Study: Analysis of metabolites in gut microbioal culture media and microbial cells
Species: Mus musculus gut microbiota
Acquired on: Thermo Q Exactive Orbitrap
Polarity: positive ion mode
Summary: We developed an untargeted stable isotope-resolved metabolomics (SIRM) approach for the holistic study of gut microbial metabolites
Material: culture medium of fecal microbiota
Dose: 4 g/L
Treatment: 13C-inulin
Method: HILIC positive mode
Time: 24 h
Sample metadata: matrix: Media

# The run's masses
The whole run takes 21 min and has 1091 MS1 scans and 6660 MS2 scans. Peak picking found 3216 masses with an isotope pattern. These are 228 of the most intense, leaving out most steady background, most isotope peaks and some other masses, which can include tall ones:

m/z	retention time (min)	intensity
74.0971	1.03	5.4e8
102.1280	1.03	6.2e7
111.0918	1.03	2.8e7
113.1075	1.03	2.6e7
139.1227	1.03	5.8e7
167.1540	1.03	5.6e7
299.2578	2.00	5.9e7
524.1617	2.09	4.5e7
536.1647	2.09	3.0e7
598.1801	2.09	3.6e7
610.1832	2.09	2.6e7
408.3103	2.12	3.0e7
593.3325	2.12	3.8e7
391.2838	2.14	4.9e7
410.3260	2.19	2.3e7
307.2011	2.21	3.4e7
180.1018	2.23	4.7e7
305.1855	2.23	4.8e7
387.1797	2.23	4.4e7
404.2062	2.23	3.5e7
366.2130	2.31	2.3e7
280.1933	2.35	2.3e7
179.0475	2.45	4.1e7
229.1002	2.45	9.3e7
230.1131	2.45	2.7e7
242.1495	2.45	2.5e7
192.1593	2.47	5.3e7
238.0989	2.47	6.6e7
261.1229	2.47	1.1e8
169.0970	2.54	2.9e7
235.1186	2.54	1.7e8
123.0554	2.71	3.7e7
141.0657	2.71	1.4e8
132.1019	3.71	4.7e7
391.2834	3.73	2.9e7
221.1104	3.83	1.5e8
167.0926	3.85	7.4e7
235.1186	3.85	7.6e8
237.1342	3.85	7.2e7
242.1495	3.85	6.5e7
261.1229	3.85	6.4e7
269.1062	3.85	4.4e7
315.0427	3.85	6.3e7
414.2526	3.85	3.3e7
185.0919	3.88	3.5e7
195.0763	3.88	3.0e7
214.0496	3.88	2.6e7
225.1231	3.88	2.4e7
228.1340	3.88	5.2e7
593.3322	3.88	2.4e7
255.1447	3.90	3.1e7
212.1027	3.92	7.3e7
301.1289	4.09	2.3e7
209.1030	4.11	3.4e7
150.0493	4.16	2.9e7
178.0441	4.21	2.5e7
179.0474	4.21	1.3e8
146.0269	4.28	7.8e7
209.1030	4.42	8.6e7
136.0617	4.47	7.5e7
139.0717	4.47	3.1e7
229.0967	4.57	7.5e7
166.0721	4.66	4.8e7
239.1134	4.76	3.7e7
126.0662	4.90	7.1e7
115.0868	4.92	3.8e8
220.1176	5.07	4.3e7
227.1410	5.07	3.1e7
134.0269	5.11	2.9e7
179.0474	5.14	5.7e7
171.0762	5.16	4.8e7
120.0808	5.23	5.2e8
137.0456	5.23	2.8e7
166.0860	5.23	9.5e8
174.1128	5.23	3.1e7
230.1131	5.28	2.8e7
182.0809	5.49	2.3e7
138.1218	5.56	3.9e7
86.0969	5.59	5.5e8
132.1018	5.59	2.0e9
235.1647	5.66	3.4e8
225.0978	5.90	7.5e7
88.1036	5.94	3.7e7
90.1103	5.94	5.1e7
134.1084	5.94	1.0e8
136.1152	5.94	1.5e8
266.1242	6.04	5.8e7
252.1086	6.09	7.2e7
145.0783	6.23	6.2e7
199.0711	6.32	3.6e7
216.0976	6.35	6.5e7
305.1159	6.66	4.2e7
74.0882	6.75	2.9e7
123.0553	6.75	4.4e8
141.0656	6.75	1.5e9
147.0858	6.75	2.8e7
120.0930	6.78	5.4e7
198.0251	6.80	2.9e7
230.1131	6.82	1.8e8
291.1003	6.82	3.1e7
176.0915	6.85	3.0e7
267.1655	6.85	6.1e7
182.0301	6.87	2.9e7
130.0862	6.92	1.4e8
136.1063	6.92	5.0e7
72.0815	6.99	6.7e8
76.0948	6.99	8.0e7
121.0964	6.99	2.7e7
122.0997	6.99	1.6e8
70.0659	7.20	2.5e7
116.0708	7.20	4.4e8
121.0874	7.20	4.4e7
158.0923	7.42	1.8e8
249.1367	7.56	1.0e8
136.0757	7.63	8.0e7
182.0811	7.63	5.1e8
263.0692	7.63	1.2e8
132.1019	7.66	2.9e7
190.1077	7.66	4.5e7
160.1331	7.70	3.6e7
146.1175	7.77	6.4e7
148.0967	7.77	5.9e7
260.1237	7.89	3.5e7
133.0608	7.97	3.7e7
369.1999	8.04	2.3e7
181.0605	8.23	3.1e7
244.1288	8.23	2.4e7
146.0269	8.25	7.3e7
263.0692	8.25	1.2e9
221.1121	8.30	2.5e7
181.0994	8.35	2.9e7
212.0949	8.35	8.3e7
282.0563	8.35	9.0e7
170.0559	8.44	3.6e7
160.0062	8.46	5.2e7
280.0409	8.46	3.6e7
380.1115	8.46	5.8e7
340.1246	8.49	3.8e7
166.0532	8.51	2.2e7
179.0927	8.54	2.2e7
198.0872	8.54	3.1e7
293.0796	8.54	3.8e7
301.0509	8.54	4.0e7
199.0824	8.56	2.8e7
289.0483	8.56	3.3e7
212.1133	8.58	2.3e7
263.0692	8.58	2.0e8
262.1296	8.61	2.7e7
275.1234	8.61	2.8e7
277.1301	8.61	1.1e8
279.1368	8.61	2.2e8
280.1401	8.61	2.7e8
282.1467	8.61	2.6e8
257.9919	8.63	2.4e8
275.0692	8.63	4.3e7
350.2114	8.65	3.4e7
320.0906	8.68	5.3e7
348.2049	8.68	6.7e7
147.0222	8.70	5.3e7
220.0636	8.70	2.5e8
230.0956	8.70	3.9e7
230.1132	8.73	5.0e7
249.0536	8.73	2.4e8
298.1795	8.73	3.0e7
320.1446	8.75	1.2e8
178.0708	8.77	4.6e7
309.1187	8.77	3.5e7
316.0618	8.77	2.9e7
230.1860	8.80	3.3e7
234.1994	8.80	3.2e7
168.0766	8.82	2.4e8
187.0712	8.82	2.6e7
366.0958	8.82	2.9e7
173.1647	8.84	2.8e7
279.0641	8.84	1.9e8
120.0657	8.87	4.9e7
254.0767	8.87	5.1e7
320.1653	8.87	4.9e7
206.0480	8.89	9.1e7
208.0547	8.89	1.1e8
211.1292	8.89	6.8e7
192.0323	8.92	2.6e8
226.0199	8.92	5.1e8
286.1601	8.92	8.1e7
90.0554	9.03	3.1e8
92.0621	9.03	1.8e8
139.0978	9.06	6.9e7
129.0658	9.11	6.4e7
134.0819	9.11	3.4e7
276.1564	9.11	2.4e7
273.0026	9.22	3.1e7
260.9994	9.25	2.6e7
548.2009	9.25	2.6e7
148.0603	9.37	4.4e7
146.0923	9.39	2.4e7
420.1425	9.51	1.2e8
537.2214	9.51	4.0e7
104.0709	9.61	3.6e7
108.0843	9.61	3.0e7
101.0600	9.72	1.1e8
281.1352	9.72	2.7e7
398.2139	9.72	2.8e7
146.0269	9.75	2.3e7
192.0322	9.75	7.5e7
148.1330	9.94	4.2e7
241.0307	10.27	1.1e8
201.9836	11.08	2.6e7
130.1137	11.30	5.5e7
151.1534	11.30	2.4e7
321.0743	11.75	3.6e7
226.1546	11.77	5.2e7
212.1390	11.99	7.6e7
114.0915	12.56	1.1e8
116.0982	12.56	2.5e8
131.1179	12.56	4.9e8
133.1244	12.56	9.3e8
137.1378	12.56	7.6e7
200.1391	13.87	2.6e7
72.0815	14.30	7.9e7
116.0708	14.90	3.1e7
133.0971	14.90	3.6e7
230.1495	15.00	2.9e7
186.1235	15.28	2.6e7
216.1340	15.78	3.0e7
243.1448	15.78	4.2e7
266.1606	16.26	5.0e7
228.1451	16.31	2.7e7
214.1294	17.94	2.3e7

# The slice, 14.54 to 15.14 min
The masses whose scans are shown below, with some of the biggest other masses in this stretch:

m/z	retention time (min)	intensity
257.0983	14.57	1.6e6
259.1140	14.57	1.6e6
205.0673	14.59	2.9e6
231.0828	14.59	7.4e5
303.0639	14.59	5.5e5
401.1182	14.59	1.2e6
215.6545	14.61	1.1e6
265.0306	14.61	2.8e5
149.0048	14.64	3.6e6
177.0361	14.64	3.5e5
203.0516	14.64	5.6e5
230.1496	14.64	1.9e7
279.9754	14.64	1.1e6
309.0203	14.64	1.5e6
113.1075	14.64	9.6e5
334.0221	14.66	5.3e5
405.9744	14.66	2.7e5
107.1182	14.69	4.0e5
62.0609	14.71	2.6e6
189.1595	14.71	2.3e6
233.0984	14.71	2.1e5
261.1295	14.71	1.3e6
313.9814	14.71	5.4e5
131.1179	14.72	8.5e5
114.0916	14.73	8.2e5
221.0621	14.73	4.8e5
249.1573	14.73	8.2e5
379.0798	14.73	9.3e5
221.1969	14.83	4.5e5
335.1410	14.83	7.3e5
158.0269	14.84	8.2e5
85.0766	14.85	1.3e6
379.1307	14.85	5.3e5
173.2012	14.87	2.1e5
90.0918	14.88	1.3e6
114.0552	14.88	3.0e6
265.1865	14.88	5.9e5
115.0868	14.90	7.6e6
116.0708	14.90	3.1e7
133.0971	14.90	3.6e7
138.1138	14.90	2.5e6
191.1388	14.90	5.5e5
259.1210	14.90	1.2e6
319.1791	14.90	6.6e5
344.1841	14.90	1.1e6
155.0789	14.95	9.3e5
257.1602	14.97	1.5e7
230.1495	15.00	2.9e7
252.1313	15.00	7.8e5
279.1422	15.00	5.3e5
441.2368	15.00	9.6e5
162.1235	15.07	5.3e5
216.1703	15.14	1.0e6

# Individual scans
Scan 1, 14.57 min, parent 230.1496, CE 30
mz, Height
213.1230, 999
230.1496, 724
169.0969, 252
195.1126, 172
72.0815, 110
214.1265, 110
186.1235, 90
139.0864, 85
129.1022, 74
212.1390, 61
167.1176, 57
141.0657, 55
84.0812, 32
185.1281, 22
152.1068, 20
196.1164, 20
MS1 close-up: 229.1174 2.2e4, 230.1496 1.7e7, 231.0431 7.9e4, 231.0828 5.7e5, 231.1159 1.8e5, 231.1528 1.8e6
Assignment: Ion formula C10H20N3O3+; adduct and structure open.
Peak assignments: 72.0815 C4H10N+ loss of C6H10N2O3 | 129.1022 C6H13N2O+ loss of C4H7NO2 | 139.0864 C7H11N2O+ loss of C3H9NO2 | 141.0657 C6H9N2O2+ loss of C4H11NO | 167.1176 C9H15N2O+ loss of CH5NO2 | 169.0969 C8H13N2O2+ loss of C2H7NO | 186.1235 C8H16N3O2+ loss of C2H4O | 195.1126 C10H15N2O2+ loss of H2O + NH3 | 212.1390 C10H18N3O2+ loss of H2O | 213.1230 C10H17N2O3+ loss of NH3 | 230.1496 C10H20N3O3+ precursor

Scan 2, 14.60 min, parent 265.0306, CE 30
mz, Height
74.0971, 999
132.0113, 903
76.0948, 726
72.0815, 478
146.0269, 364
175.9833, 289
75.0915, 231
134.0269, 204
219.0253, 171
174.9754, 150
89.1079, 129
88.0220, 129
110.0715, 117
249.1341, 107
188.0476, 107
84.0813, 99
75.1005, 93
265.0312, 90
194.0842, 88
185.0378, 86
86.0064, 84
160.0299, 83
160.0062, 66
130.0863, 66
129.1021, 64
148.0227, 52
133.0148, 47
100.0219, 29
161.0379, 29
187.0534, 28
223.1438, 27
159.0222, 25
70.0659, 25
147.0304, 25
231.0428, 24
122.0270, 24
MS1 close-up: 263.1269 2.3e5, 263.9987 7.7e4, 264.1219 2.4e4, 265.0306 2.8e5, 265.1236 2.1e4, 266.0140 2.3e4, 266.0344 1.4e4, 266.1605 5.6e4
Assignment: Ion C8H13N2O4S2+, likely [M+H]+ of C8H12N2O4S2; structure open. Class: Carboxylic acids and derivatives. This scan alone may not settle the call.
Peak assignments: 72.0815 C4H10N+ loss of C4H3NO4S2 | 84.0813 C5H10N+ loss of C3H3NO4S2 | 86.0064 C3H4NS+ loss of C5H9NO4S | 88.0220 C3H6NS+ loss of C5H7NO4S | 129.1021 C6H13N2O+ loss of C2O3S2 | 130.0863 C6H12NO2+ loss of C2HNO2S2 | 132.0113 C4H6NO2S+ loss of C4H7NO2S | 134.0269 C4H8NO2S+ loss of C4H5NO2S | 146.0269 C5H8NO2S+ loss of C3H5NO2S | 160.0062 C5H6NO3S+ loss of C3H7NOS | 174.9754 C5H5NO2S2+• | 175.9833 C5H6NO2S2+ loss of C3H7NO2 | 185.0378 C7H9N2O2S+ loss of CH4O2S | 219.0253 C7H11N2O2S2+ loss of CH2O2 | 265.0312 C8H13N2O4S2+ precursor

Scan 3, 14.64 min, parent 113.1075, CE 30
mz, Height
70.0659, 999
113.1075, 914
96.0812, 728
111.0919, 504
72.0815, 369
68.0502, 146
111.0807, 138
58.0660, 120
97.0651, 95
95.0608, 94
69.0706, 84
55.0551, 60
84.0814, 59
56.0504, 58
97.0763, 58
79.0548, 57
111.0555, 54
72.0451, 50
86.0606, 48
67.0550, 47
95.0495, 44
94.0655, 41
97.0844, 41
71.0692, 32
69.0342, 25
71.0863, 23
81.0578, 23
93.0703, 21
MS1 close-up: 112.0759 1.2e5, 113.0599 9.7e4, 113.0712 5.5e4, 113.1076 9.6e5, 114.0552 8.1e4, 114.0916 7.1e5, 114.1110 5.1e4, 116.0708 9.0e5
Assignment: Ion formula C6H13N2+; adduct and structure open.
Peak assignments: 55.0551 C4H7+ loss of C2H6N2 | 56.0504 C3H6N+ loss of C3H7N | 58.0660 C3H8N+ loss of C3H5N | 67.0550 C5H7+ loss of CH6N2 | 68.0502 C4H6N+ loss of C2H7N | 69.0706 C5H9+ loss of CH4N2 | 70.0659 C4H8N+ loss of C2H5N | 72.0815 C4H10N+ loss of C2H3N | 84.0814 C5H10N+ loss of CH3N | 96.0812 C6H10N+ loss of NH3 | 97.0763 C5H9N2+ loss of CH4 | 113.1075 C6H13N2+ precursor

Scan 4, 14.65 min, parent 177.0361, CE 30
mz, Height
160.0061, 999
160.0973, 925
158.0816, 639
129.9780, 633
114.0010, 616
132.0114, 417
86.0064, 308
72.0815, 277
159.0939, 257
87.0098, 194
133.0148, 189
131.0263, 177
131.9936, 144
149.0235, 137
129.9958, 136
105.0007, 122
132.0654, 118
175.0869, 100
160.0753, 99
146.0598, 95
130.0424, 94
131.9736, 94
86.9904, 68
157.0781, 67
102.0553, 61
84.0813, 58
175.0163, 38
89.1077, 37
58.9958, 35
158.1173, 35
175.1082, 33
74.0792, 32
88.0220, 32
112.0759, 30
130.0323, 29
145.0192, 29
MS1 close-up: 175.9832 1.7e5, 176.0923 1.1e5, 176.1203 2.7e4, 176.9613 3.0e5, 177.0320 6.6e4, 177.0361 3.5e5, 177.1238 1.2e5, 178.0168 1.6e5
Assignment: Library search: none. No confident formula. The spectrum may be mixed.

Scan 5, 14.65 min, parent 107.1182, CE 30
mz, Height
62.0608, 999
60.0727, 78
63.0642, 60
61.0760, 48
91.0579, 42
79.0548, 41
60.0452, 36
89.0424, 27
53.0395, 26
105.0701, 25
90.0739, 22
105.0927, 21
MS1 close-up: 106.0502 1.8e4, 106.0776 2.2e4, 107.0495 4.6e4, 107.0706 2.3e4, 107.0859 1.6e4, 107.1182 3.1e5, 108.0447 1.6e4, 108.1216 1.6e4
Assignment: Ion formula probably C4H15N2O+. Another ion of the same compound would help confirm this.
Peak assignments: 61.0760 C2H9N2+ loss of C2H6O | 62.0608 C2H8NO+ loss of C2H7N

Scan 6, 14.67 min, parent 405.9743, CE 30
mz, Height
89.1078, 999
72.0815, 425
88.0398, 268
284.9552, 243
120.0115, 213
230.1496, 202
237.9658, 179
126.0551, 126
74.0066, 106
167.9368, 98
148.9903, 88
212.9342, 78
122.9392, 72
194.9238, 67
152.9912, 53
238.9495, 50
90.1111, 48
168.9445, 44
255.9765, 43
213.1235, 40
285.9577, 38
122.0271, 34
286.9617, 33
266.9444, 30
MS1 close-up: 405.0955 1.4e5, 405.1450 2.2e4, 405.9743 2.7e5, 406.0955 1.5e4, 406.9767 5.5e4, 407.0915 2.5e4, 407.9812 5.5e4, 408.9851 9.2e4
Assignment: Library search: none. No confident formula. By mass alone: 126.0551 C6H8NO2+, 89.1078 C4H13N2+, 88.0398 C3H6NO2+, 72.0815 C4H10N+.

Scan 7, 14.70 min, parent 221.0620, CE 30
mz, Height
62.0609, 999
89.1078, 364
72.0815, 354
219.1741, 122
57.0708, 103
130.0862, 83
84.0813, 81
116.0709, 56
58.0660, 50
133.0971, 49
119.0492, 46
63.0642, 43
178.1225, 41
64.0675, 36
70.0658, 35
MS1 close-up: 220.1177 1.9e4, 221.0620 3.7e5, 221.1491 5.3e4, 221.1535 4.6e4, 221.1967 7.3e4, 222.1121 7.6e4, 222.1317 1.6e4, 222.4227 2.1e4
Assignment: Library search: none. No confident formula.

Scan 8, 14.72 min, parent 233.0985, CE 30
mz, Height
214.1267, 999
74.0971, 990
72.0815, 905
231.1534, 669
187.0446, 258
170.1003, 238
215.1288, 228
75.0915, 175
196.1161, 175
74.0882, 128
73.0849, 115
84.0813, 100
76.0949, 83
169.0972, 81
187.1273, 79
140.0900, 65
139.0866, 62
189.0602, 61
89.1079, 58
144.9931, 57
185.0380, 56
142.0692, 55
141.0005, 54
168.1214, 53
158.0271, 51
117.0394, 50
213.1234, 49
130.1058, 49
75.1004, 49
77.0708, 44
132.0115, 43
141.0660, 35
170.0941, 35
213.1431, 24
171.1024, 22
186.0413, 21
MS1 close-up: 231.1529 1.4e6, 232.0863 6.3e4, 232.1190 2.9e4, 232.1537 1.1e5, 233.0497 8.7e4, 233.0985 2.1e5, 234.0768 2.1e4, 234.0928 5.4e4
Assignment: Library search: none. No confident formula.

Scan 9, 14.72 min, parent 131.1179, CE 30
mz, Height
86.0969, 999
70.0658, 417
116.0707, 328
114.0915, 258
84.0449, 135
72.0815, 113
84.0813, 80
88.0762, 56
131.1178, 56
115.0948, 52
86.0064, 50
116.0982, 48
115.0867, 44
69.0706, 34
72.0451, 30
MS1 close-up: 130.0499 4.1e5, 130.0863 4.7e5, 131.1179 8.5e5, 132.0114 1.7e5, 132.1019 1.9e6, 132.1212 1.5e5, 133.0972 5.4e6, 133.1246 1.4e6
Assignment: Ion formula C6H15N2O+; adduct and structure open.
Peak assignments: 70.0658 C4H8N+ loss of C2H7NO | 72.0815 C4H10N+ loss of C2H5NO | 84.0813 C5H10N+ loss of CH5NO | 86.0969 C5H12N+ loss of CH3NO | 88.0762 C4H10NO+ loss of C2H5N | 114.0915 C6H12NO+ loss of NH3 | 115.0867 C5H11N2O+ loss of CH4 | 131.1178 C6H15N2O+ precursor

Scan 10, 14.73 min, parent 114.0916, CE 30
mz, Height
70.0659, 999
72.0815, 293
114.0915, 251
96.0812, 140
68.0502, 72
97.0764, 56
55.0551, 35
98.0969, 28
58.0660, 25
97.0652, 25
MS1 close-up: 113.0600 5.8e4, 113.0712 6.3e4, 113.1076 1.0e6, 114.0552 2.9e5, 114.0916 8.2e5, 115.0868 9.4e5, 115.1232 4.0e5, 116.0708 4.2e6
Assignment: Ion formula C6H12NO+; adduct and structure open.
Peak assignments: 68.0502 C4H6N+ loss of C2H6O | 70.0659 C4H8N+ loss of C2H4O | 72.0815 C4H10N+ loss of C2H2O | 96.0812 C6H10N+ loss of H2O | 114.0915 C6H12NO+ precursor

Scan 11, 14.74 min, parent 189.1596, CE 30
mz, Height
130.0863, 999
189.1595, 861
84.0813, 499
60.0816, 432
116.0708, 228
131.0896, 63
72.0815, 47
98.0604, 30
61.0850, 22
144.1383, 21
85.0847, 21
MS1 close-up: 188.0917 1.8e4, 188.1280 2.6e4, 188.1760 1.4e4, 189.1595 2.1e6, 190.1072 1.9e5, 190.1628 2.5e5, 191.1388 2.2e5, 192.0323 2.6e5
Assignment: Ion formula C9H21N2O2+; adduct and structure open. Class: Carboxylic acids and derivatives.
Peak assignments: 60.0816 C3H10N+ loss of C6H11NO2 | 72.0815 C4H10N+ loss of C5H11NO2 | 84.0813 C5H10N+ loss of C4H11NO2 | 116.0708 C5H10NO2+ loss of C4H11N | 130.0863 C6H12NO2+ loss of C3H9N | 189.1595 C9H21N2O2+ precursor

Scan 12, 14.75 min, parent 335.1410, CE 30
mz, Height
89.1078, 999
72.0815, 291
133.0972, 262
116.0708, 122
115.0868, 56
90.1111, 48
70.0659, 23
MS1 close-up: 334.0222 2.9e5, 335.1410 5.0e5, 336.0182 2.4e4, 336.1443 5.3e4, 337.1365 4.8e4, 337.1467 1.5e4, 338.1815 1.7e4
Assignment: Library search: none. Formula candidates: C17H23N2O3S+, score 0.14. By mass alone: 133.0972 C5H13N2O2+, 116.0708 C5H10NO2+, 115.0868 C5H11N2O+, 89.1078 C4H13N2+, 72.0815 C4H10N+.

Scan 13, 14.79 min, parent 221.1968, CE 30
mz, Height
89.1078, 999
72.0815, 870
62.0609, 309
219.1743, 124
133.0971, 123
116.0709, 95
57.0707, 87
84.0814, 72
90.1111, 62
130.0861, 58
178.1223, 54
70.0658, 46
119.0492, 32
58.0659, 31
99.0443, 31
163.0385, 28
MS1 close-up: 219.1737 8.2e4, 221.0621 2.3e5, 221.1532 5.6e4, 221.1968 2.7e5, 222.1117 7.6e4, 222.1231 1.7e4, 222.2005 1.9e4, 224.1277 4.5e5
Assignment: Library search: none. No confident formula. By mass alone: 133.0971 C5H13N2O2+, 89.1078 C4H13N2+, 72.0815 C4H10N+. The spectrum may be mixed.

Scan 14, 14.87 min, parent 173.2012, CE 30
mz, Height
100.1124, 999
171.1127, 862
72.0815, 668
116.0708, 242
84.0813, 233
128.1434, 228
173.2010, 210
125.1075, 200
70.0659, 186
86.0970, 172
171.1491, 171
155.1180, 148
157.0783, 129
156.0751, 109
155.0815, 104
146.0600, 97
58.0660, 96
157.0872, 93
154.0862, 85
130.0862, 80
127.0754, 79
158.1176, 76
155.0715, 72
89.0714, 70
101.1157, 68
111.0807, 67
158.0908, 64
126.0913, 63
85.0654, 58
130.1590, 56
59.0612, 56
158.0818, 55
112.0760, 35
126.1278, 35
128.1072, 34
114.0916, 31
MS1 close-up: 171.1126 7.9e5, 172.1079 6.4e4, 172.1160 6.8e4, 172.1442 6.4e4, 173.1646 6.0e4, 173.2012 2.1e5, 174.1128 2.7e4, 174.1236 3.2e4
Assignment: Ion C10H25N2+, likely [M+H]+ of C10H24N2; structure open. Class: Organonitrogen compounds.
Peak assignments: 58.0660 C3H8N+ loss of C7H17N | 59.0612 C2H7N2+ loss of C8H18 | 70.0659 C4H8N+ | 72.0815 C4H10N+ loss of C6H15N | 84.0813 C5H10N+ | 86.0970 C5H12N+ loss of C5H13N | 100.1124 C6H14N+ loss of C4H11N | 128.1434 C8H18N+ loss of C2H7N | 130.1590 C8H20N+ loss of C2H5N | 173.2010 C10H25N2+ precursor

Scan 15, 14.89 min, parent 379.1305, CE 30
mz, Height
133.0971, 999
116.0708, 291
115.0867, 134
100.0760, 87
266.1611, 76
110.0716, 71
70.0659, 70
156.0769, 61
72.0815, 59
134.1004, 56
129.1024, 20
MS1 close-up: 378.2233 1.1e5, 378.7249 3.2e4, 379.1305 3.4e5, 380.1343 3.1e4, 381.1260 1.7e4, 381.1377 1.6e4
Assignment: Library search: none. No confident formula. By mass alone: 156.0769 C6H10N3O2+, 133.0971 C5H13N2O2+, 116.0708 C5H10NO2+, 115.0867 C5H11N2O+, 110.0716 C5H8N3+, 100.0760 C5H10NO+, 72.0815 C4H10N+.

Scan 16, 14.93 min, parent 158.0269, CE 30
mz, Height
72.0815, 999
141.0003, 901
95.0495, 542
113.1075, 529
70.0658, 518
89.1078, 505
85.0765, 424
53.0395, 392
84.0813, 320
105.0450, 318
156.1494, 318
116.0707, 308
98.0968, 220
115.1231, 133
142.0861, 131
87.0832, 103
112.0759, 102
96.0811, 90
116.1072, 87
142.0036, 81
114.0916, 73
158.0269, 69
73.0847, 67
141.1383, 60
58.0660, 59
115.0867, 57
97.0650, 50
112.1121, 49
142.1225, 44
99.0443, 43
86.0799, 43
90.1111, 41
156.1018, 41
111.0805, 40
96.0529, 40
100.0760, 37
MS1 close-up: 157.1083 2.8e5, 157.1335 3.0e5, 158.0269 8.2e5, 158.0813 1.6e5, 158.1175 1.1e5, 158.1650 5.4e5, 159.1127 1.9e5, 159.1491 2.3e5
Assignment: Ion formula C6H8NO2S+; adduct and structure open. Much of the strong signal is not assigned to this ion. The spectrum may be mixed.

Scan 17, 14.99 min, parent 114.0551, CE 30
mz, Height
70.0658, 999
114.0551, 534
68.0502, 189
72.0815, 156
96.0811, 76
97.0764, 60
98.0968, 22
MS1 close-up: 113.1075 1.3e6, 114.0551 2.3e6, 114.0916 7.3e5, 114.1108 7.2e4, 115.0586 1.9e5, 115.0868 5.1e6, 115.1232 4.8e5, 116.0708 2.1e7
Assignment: Ion C5H8NO2+, likely [M+H]+ of C5H7NO2; structure open.
Candidates for C5H7NO2 [M+H]+, with the chance of each: 3,4-Dihydro-2H-pyrrole-5-carboxylic acid, O=C(O)C1=NCCC1: 0.43 | something else: 0.57
Peak assignments: 68.0502 C4H6N+ loss of CH2O2 | 70.0658 C4H8N+ loss of CO2 | 114.0551 C5H8NO2+ precursor

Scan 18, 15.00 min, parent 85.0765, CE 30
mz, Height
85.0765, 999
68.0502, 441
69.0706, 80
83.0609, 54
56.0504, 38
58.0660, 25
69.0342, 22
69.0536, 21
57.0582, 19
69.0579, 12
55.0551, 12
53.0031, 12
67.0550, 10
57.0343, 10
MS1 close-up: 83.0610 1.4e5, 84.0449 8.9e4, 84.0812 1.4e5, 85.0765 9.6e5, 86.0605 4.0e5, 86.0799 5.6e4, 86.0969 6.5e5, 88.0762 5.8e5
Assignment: Ion formula probably C4H9N2+.
Peak assignments: 56.0504 C3H6N+ loss of CH3N | 58.0660 C3H8N+ loss of HCN | 68.0502 C4H6N+ loss of NH3 | 85.0765 C4H9N2+ precursor

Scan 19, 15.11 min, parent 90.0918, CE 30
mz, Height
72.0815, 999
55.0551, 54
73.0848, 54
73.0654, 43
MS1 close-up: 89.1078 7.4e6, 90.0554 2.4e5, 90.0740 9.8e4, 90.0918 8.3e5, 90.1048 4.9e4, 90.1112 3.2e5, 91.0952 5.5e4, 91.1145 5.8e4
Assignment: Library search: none. No confident formula. Mass differences fit H2O to 72.0815. By mass alone: 72.0815 C4H10N+.

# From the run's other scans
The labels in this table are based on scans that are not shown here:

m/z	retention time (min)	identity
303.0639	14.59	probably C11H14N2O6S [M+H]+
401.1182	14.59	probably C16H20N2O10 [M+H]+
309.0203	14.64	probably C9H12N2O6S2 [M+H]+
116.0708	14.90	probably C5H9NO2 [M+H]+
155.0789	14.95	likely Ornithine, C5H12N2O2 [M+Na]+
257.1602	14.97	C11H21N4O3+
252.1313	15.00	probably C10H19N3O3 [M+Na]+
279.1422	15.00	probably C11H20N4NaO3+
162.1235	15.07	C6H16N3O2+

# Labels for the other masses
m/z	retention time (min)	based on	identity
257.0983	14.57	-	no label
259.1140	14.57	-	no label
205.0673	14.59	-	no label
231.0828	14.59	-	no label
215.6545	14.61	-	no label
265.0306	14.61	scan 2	probably C8H12N2O4S2 [M+H]+
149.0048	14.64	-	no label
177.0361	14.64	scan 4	no label
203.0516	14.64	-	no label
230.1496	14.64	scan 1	C10H20N3O3+
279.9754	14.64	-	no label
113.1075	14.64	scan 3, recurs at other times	C6H13N2+ (perhaps background, or a peak's tail)
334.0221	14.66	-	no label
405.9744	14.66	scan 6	no label
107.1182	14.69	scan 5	tentatively C4H15N2O+
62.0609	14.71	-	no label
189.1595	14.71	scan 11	C9H21N2O2+
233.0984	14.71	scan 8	no label
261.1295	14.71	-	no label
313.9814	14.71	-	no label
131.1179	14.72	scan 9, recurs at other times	C6H15N2O+ (perhaps background, or a peak's tail)
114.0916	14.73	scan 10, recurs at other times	C6H12NO+ (perhaps background, or a peak's tail)
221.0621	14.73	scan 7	no label
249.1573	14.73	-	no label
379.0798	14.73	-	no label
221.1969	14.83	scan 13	no label
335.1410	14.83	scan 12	no label
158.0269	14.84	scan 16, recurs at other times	probably C6H8NO2S+ (the spectrum may be mixed) (perhaps background, or a peak's tail)
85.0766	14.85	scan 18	tentatively C4H9N2+
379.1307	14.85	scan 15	no label
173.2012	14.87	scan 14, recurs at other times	probably C10H24N2 [M+H]+ (perhaps background, or a peak's tail)
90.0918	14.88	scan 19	no label
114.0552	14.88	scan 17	probably C5H7NO2 [M+H]+
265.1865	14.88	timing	probably [2M+H]+ of the molecule that gives 155.0789 (likely Ornithine)
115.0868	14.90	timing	probably [M+H-H2O]+ of the molecule that gives 155.0789 (likely Ornithine)
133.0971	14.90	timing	probably [M+H]+ of the molecule that gives 155.0789 (likely Ornithine)
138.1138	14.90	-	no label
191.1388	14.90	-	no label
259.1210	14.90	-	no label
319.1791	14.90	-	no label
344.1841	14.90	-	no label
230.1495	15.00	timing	probably [M+H]+ of the molecule that gives 252.1313 (C10H19N3O3)
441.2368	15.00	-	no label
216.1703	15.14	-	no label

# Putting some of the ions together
- At 14.95 min, 4 masses probably come from one molecule, likely Ornithine (C5H12N2O2): 155.0789 [M+Na]+, 133.0971 [M+H]+, 115.0868 [M+H-H2O]+ and 265.1865 [2M+H]+.
- At 15.00 min, 2 masses probably come from one molecule, C10H19N3O3: 252.1313 [M+Na]+ and 230.1495 [M+H]+.